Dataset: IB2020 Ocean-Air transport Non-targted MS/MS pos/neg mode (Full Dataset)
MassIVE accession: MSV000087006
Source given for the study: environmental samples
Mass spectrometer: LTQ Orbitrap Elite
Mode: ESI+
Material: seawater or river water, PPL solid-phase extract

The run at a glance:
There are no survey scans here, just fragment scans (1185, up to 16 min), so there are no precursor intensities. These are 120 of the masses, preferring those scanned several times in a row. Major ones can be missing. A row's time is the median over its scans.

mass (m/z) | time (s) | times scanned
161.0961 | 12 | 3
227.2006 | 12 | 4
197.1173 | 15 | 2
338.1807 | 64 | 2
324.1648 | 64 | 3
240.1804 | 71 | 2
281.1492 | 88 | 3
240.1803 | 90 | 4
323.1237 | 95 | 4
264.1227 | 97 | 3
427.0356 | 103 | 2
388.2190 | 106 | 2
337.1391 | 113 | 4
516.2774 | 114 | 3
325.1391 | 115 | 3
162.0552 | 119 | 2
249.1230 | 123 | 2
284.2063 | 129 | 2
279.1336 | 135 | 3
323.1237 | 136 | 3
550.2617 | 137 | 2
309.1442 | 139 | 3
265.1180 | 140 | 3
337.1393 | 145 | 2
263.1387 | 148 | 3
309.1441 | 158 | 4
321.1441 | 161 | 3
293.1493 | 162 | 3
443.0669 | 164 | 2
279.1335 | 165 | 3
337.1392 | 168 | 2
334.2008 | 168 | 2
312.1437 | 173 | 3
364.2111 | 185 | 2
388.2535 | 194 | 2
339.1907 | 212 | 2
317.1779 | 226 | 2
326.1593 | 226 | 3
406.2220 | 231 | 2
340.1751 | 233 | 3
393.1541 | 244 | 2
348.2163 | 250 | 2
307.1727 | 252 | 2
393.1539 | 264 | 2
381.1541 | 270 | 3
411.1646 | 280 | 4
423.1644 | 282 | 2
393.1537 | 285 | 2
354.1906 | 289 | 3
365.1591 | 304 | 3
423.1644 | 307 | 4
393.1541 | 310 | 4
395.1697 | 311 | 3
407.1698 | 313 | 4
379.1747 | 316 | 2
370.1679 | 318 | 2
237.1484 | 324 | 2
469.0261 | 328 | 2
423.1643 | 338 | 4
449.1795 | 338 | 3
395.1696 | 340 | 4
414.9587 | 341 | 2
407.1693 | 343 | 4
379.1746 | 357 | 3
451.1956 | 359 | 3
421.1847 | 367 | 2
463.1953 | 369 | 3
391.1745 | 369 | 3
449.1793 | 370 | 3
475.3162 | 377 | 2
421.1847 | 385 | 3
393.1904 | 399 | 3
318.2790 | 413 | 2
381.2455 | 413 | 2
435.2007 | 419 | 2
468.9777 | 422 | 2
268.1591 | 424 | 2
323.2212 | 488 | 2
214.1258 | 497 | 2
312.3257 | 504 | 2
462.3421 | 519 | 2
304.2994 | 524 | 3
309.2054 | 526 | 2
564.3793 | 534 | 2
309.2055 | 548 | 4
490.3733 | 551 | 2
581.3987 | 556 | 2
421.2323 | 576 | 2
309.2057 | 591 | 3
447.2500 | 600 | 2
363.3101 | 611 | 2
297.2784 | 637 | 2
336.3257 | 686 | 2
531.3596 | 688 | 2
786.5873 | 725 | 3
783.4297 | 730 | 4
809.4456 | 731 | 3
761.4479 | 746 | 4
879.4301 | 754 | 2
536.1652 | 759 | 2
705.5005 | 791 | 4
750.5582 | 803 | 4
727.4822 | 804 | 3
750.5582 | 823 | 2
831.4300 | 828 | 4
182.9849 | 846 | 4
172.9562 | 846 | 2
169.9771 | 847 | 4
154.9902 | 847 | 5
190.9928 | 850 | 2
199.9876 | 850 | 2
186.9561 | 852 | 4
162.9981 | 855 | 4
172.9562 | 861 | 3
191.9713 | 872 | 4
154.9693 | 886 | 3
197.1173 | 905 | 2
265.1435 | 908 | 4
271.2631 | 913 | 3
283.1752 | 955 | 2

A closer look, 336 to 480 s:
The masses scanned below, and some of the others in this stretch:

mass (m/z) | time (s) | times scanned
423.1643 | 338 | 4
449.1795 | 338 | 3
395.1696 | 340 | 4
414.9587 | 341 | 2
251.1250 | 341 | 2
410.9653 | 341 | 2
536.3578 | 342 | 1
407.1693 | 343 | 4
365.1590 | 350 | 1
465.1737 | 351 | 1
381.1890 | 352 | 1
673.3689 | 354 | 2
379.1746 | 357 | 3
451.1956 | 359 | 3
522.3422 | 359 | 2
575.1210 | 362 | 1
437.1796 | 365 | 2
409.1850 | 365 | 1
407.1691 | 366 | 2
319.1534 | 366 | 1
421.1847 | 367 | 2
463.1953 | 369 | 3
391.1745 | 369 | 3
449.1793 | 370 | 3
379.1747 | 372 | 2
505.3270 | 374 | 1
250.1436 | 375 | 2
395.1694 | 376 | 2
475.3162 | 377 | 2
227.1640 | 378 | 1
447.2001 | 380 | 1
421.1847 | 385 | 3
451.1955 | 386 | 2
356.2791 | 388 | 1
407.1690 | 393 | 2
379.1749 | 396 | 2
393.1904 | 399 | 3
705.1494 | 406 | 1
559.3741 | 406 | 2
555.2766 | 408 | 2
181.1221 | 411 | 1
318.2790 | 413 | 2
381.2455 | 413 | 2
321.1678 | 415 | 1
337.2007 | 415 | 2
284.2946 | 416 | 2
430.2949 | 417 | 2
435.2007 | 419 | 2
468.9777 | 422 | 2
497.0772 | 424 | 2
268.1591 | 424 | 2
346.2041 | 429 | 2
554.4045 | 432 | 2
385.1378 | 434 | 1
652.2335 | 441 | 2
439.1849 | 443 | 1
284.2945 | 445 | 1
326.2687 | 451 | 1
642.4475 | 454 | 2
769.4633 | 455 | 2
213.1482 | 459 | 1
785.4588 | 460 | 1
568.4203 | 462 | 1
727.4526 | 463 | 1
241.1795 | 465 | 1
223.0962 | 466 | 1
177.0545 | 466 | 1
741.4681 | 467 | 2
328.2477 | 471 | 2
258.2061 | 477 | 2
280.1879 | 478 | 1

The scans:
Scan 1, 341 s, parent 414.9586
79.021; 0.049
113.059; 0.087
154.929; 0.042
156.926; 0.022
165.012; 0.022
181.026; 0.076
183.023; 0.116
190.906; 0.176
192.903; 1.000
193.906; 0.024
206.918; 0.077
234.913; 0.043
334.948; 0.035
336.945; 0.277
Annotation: Reads as inorganic or metal-containing ion. Estimated probability 0.80.

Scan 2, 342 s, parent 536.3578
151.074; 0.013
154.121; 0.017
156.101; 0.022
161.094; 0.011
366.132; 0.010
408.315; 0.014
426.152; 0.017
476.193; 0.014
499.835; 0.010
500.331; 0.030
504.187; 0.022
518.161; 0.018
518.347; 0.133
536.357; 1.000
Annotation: Ion C30H50NO7+, likely [M+H]+ of C30H49NO7; structure open.

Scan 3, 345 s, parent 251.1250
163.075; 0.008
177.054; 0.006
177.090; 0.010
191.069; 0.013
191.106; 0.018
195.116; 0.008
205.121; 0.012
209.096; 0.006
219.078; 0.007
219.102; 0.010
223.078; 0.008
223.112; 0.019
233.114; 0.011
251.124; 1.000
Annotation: Ion C12H20NaO4+, likely [M+Na]+ of C12H20O4; structure open.

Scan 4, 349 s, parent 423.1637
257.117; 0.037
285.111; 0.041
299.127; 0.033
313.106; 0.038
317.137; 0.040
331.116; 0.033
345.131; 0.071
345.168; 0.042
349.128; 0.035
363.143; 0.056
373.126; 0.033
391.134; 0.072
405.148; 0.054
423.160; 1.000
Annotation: Ion C21H27O9+, likely [M+H]+ of C21H26O9; structure open. Estimated probability 0.78.
Peaks: 285.111: C17H17O4+ | 299.127: C18H19O4+ | 313.106: C18H17O5+ | 317.137: C18H21O5+ | 331.116: C18H19O6+ (C3H8O3 lost) | 345.131: C19H21O6+ (C2H6O3 lost) | 345.168: C20H25O5+ (CH2O4 lost) | 363.143: C19H23O7+ (C2H4O2 lost) | 373.126: C20H21O7+ | 423.160: precursor

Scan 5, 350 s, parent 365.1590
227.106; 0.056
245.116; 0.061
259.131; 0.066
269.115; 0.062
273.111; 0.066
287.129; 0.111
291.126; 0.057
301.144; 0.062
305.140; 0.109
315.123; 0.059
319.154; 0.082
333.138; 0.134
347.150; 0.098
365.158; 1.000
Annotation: Ion C19H25O7+, likely [M+H]+ of C19H24O7; structure open.

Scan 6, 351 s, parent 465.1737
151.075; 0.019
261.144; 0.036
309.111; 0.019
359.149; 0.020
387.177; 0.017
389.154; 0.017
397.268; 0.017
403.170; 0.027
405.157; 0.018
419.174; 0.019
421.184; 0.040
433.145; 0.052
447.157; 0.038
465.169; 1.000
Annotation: Precursor loses CH4O to 433.145. By mass alone: 151.075 C9H11O2+.

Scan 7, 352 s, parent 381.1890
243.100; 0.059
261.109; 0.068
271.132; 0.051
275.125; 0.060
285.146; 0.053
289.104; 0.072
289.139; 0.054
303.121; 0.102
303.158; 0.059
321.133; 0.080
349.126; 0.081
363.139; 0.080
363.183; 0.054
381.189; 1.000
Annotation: Ion C20H29O7+, likely [M+H]+ of C20H28O7; structure open.

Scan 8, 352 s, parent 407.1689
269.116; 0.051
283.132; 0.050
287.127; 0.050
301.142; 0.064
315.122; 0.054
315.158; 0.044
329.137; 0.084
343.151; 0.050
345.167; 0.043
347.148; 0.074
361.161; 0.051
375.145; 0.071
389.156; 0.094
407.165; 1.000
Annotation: Ion C21H27O8+, likely [M+H]+ of C21H26O8; structure open. Estimated probability 0.85.
Peaks: 269.116: C17H17O3+ | 283.132: C18H19O3+ | 287.127: C17H19O4+ | 301.142: C18H21O4+ | 315.122: C18H19O5+ (C3H8O3 lost) | 315.158: C19H23O4+ (C2H4O4 lost) | 329.137: C19H21O5+ (C2H6O3 lost) | 343.151: C20H23O5+ (CH2O2 + H2O lost) | 347.148: C19H23O6+ (C2H4O2 lost) | 407.165: precursor

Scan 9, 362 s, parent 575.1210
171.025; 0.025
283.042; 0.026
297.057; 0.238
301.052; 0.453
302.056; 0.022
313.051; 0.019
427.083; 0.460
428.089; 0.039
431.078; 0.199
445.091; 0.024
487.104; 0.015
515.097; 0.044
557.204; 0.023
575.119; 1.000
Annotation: Ion C21H28NaO17+, likely [M+Na]+ of C21H28O17; structure open. Estimated probability 0.84.
Peaks: 171.025: C5H8NaO5+ | 283.042: C12H11O8+ | 297.057: C11H14NaO8+ | 301.052: C10H14NaO9+ | 313.051: C11H14NaO9+ | 427.083: C16H20NaO12+ | 431.078: C15H20NaO13+ | 515.097: C19H24NaO15+ (C2H4O2 lost) | 575.119: precursor

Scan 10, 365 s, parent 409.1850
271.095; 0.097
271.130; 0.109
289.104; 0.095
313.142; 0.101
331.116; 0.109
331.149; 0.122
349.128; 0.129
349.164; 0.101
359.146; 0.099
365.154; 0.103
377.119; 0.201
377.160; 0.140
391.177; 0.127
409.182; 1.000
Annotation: Ion C21H29O8+, likely [M+H]+ of C21H28O8; structure open.

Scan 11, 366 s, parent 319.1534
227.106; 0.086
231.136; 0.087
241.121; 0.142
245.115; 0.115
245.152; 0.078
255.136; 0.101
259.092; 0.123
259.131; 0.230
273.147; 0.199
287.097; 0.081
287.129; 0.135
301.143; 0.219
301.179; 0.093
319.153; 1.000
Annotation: Ion C18H23O5+, likely [M+H]+ of C18H22O5; structure open. Estimated probability 0.87.
Peaks: 227.106: C15H15O2+ (C3H8O3 lost) | 241.121: C16H17O2+ (C2H6O3 lost) | 245.152: C16H21O2+ (C2H2O3 lost) | 255.136: C17H19O2+ (CH2O2 + H2O lost) | 259.131: C16H19O3+ (C2H4O2 lost) | 273.147: C17H21O3+ (CH2O2 lost) | 319.153: precursor

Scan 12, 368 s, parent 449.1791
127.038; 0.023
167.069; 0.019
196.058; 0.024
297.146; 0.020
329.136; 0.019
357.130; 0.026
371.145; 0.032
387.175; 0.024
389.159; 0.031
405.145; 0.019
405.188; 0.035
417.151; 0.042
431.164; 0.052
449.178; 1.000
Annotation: Ion formula probably C23H29O9+. A better scan would help confirm this.

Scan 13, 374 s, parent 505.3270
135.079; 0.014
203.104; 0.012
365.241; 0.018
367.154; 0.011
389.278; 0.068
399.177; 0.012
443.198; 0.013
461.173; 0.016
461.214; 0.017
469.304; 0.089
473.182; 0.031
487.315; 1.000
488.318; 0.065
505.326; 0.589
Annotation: Ion C28H45N2O6+, likely [M+H]+ of C28H44N2O6; structure open. Estimated probability 0.75.
Peaks: 389.278: C23H37N2O3+ | 469.304: C28H41N2O4+ (2 H2O lost) | 487.315: C28H43N2O5+ (H2O lost) | 505.326: precursor

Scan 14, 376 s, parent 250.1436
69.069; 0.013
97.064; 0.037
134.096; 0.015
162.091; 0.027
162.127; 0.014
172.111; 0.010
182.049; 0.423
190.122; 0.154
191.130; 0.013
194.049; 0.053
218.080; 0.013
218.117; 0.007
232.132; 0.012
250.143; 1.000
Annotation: The ion is C14H20NO3+.

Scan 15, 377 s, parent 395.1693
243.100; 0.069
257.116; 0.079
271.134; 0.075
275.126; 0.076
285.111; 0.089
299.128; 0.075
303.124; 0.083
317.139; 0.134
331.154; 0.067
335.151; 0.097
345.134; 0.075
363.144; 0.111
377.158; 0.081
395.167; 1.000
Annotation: The ion is C20H27O8+. A better scan would help confirm this.

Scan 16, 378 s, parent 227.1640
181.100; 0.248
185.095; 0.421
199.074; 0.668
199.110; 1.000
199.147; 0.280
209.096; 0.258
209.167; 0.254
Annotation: Ion formula probably C13H23O3+. A better scan would help confirm this.

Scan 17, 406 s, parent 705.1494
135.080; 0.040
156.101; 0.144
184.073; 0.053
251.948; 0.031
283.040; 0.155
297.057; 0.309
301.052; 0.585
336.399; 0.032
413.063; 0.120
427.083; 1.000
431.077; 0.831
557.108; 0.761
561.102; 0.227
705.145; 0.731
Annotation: Ion formula probably C26H34NaO21+. Estimated probability 0.66.
Peaks: 283.040: C10H12NaO8+ | 297.057: C11H14NaO8+ | 301.052: C10H14NaO9+ | 427.083: C16H20NaO12+ | 431.077: C15H20NaO13+ | 557.108: C21H26NaO16+ | 561.102: C20H26NaO17+ | 705.145: precursor

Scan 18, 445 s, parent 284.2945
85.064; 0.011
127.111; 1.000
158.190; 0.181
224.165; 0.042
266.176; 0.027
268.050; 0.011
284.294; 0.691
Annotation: The ion is C18H38NO+. Estimated probability 0.99.
Peaks: 127.111: C8H15O+ | 158.190: C10H24N+ | 284.294: precursor

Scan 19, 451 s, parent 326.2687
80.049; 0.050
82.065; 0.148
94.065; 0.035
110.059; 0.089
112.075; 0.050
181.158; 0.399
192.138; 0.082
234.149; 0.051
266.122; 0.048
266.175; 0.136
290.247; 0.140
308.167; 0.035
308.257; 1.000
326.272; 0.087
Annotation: The ion is C19H36NO3+. Estimated probability 0.99.
Peaks: 80.049: C5H6N+ | 82.065: C5H8N+ | 110.059: C6H8NO+ | 112.075: C6H10NO+ | 181.158: C12H21O+ | 290.247: C19H32NO+ (2 H2O lost) | 308.257: C19H34NO2+ (H2O lost)

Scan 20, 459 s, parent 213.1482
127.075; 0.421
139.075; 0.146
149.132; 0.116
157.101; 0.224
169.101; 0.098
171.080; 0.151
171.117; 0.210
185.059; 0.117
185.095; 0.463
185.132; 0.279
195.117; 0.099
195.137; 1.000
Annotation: Ion C12H21O3+, likely [M+H]+ of C12H20O3; structure open. A better scan would help confirm this. Estimated probability 0.87.
Peaks: 127.075: C7H11O2+ (C5H10O lost) | 139.075: C8H11O2+ (C4H10O lost) | 149.132: C11H17+ (CH2O2 + H2O lost) | 195.137: C12H19O2+ (H2O lost)

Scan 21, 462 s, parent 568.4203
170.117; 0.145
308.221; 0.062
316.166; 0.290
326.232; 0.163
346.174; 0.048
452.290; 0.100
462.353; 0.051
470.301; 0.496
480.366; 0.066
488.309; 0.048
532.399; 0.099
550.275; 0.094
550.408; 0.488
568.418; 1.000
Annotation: Precursor loses H2O to 550.408. By mass alone: 170.117 C9H16NO2+.

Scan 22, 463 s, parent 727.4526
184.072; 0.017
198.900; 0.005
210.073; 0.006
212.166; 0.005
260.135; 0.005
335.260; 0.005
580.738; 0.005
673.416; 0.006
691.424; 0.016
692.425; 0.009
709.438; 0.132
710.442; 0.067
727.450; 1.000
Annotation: Ion C41H63N2O9+, likely [M+H]+ of C41H62N2O9; structure open. Estimated probability 0.75.
Peaks: 673.416: C41H57N2O6+ (3 H2O lost) | 709.438: C41H61N2O8+ (H2O lost) | 727.450: precursor

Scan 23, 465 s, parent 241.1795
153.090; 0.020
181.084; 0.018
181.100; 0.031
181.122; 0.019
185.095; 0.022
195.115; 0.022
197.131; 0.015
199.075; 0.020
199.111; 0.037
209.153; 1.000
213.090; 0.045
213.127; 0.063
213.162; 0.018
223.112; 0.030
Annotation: The ion is C14H25O3+. A better scan would help confirm this. Estimated probability 0.93.
Peaks: 209.153: C13H21O2+ (CH4O lost)

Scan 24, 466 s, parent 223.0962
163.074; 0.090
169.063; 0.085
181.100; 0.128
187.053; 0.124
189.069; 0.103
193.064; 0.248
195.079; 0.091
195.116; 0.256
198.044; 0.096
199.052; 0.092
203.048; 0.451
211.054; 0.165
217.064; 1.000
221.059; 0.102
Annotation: The ion is C12H15O4+. A better scan would help confirm this.

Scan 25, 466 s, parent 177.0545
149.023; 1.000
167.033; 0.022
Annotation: [M+H-H2O]+ of C10H10O4; best candidate, uncertain: Monoethyl phthalate, CCOC(=O)c1ccccc1C(=O)O. Estimated probability 0.63.
Peaks: 149.023: C8H5O3+ (C2H4 lost)
Structure candidates for C10H10O4 [M+H-H2O]+, most likely first: Monoethyl phthalate, CCOC(=O)c1ccccc1C(=O)O 0.63 | none of these 0.37

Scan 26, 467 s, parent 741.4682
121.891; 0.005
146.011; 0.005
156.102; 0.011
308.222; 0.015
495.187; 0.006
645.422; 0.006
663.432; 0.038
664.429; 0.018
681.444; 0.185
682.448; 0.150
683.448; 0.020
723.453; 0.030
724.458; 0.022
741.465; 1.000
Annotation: Ion formula probably C45H66NaO7+. A better scan would help confirm this.

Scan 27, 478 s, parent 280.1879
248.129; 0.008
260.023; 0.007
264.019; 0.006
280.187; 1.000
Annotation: The ion is C14H27NNaO3+. This ion alone may not settle the call.

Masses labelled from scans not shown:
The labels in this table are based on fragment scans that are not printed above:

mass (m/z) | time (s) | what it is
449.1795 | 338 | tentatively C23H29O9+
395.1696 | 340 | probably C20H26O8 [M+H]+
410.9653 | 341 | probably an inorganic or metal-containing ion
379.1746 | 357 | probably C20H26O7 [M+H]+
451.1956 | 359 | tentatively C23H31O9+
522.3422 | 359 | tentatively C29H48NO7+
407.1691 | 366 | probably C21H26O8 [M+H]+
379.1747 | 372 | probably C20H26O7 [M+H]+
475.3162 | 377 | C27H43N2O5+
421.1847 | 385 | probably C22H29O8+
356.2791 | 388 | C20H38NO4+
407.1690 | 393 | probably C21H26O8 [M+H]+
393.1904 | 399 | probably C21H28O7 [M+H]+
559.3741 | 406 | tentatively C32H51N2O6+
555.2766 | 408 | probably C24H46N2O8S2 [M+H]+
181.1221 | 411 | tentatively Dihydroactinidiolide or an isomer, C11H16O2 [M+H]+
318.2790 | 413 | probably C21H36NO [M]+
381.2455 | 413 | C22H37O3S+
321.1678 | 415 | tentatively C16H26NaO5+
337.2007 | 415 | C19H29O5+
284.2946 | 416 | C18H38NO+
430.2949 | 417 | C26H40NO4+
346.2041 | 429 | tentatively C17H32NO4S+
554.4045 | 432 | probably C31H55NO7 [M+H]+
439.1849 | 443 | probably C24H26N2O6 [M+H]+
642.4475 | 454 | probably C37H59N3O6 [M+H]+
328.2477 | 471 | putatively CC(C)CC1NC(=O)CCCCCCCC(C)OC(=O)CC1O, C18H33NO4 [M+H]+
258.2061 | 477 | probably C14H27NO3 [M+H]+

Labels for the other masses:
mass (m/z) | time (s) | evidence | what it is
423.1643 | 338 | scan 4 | probably C21H26O9 [M+H]+
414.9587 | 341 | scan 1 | probably an inorganic or metal-containing ion
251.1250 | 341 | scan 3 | probably C12H20O4 [M+Na]+
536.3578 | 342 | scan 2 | probably C30H49NO7 [M+H]+
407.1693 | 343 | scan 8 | probably C21H26O8 [M+H]+
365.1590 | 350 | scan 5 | probably C19H24O7 [M+H]+
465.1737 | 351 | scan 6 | unassigned
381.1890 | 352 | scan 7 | probably C20H28O7 [M+H]+
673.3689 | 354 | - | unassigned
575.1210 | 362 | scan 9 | probably C21H28O17 [M+Na]+
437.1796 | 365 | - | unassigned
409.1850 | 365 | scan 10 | probably C21H28O8 [M+H]+
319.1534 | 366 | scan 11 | probably C18H22O5 [M+H]+
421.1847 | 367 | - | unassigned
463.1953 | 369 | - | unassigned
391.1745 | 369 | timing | probably [M+H-H2O]+ of the molecule that gives 409.1850 (C21H28O8)
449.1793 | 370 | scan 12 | tentatively C23H29O9+
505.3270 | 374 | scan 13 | probably C28H44N2O6 [M+H]+
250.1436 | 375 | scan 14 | probably C14H20NO3+
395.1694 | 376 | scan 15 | probably C20H27O8+
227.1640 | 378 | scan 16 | tentatively C13H23O3+
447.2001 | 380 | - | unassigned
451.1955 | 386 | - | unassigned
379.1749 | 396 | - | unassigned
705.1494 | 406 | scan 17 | tentatively C26H34NaO21+
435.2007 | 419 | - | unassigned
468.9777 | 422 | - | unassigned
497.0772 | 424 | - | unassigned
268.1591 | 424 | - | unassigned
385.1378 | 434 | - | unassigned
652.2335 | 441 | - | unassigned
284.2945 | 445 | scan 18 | C18H38NO+
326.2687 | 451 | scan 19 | C19H36NO3+
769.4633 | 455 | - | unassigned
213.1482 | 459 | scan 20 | probably C12H20O3 [M+H]+
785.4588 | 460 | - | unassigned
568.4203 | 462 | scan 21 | unassigned
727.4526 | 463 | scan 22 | probably C41H62N2O9 [M+H]+
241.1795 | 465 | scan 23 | probably C14H25O3+
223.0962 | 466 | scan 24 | probably C12H15O4+
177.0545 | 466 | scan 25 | tentatively Monoethyl phthalate, C10H10O4 [M+H-H2O]+, usually a lab contaminant
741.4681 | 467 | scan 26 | tentatively C45H66NaO7+
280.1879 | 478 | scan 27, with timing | probably [M+Na]+ of the molecule that gives 258.2061 (C14H27NO3)

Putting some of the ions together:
- At 365 s, 2 masses probably come from one molecule, C21H28O8: 409.1850 [M+H]+ and 391.1745 [M+H-H2O]+.
- At 477 s, 2 masses probably come from one molecule, C14H27NO3: 258.2061 [M+H]+ and 280.1879 [M+Na]+.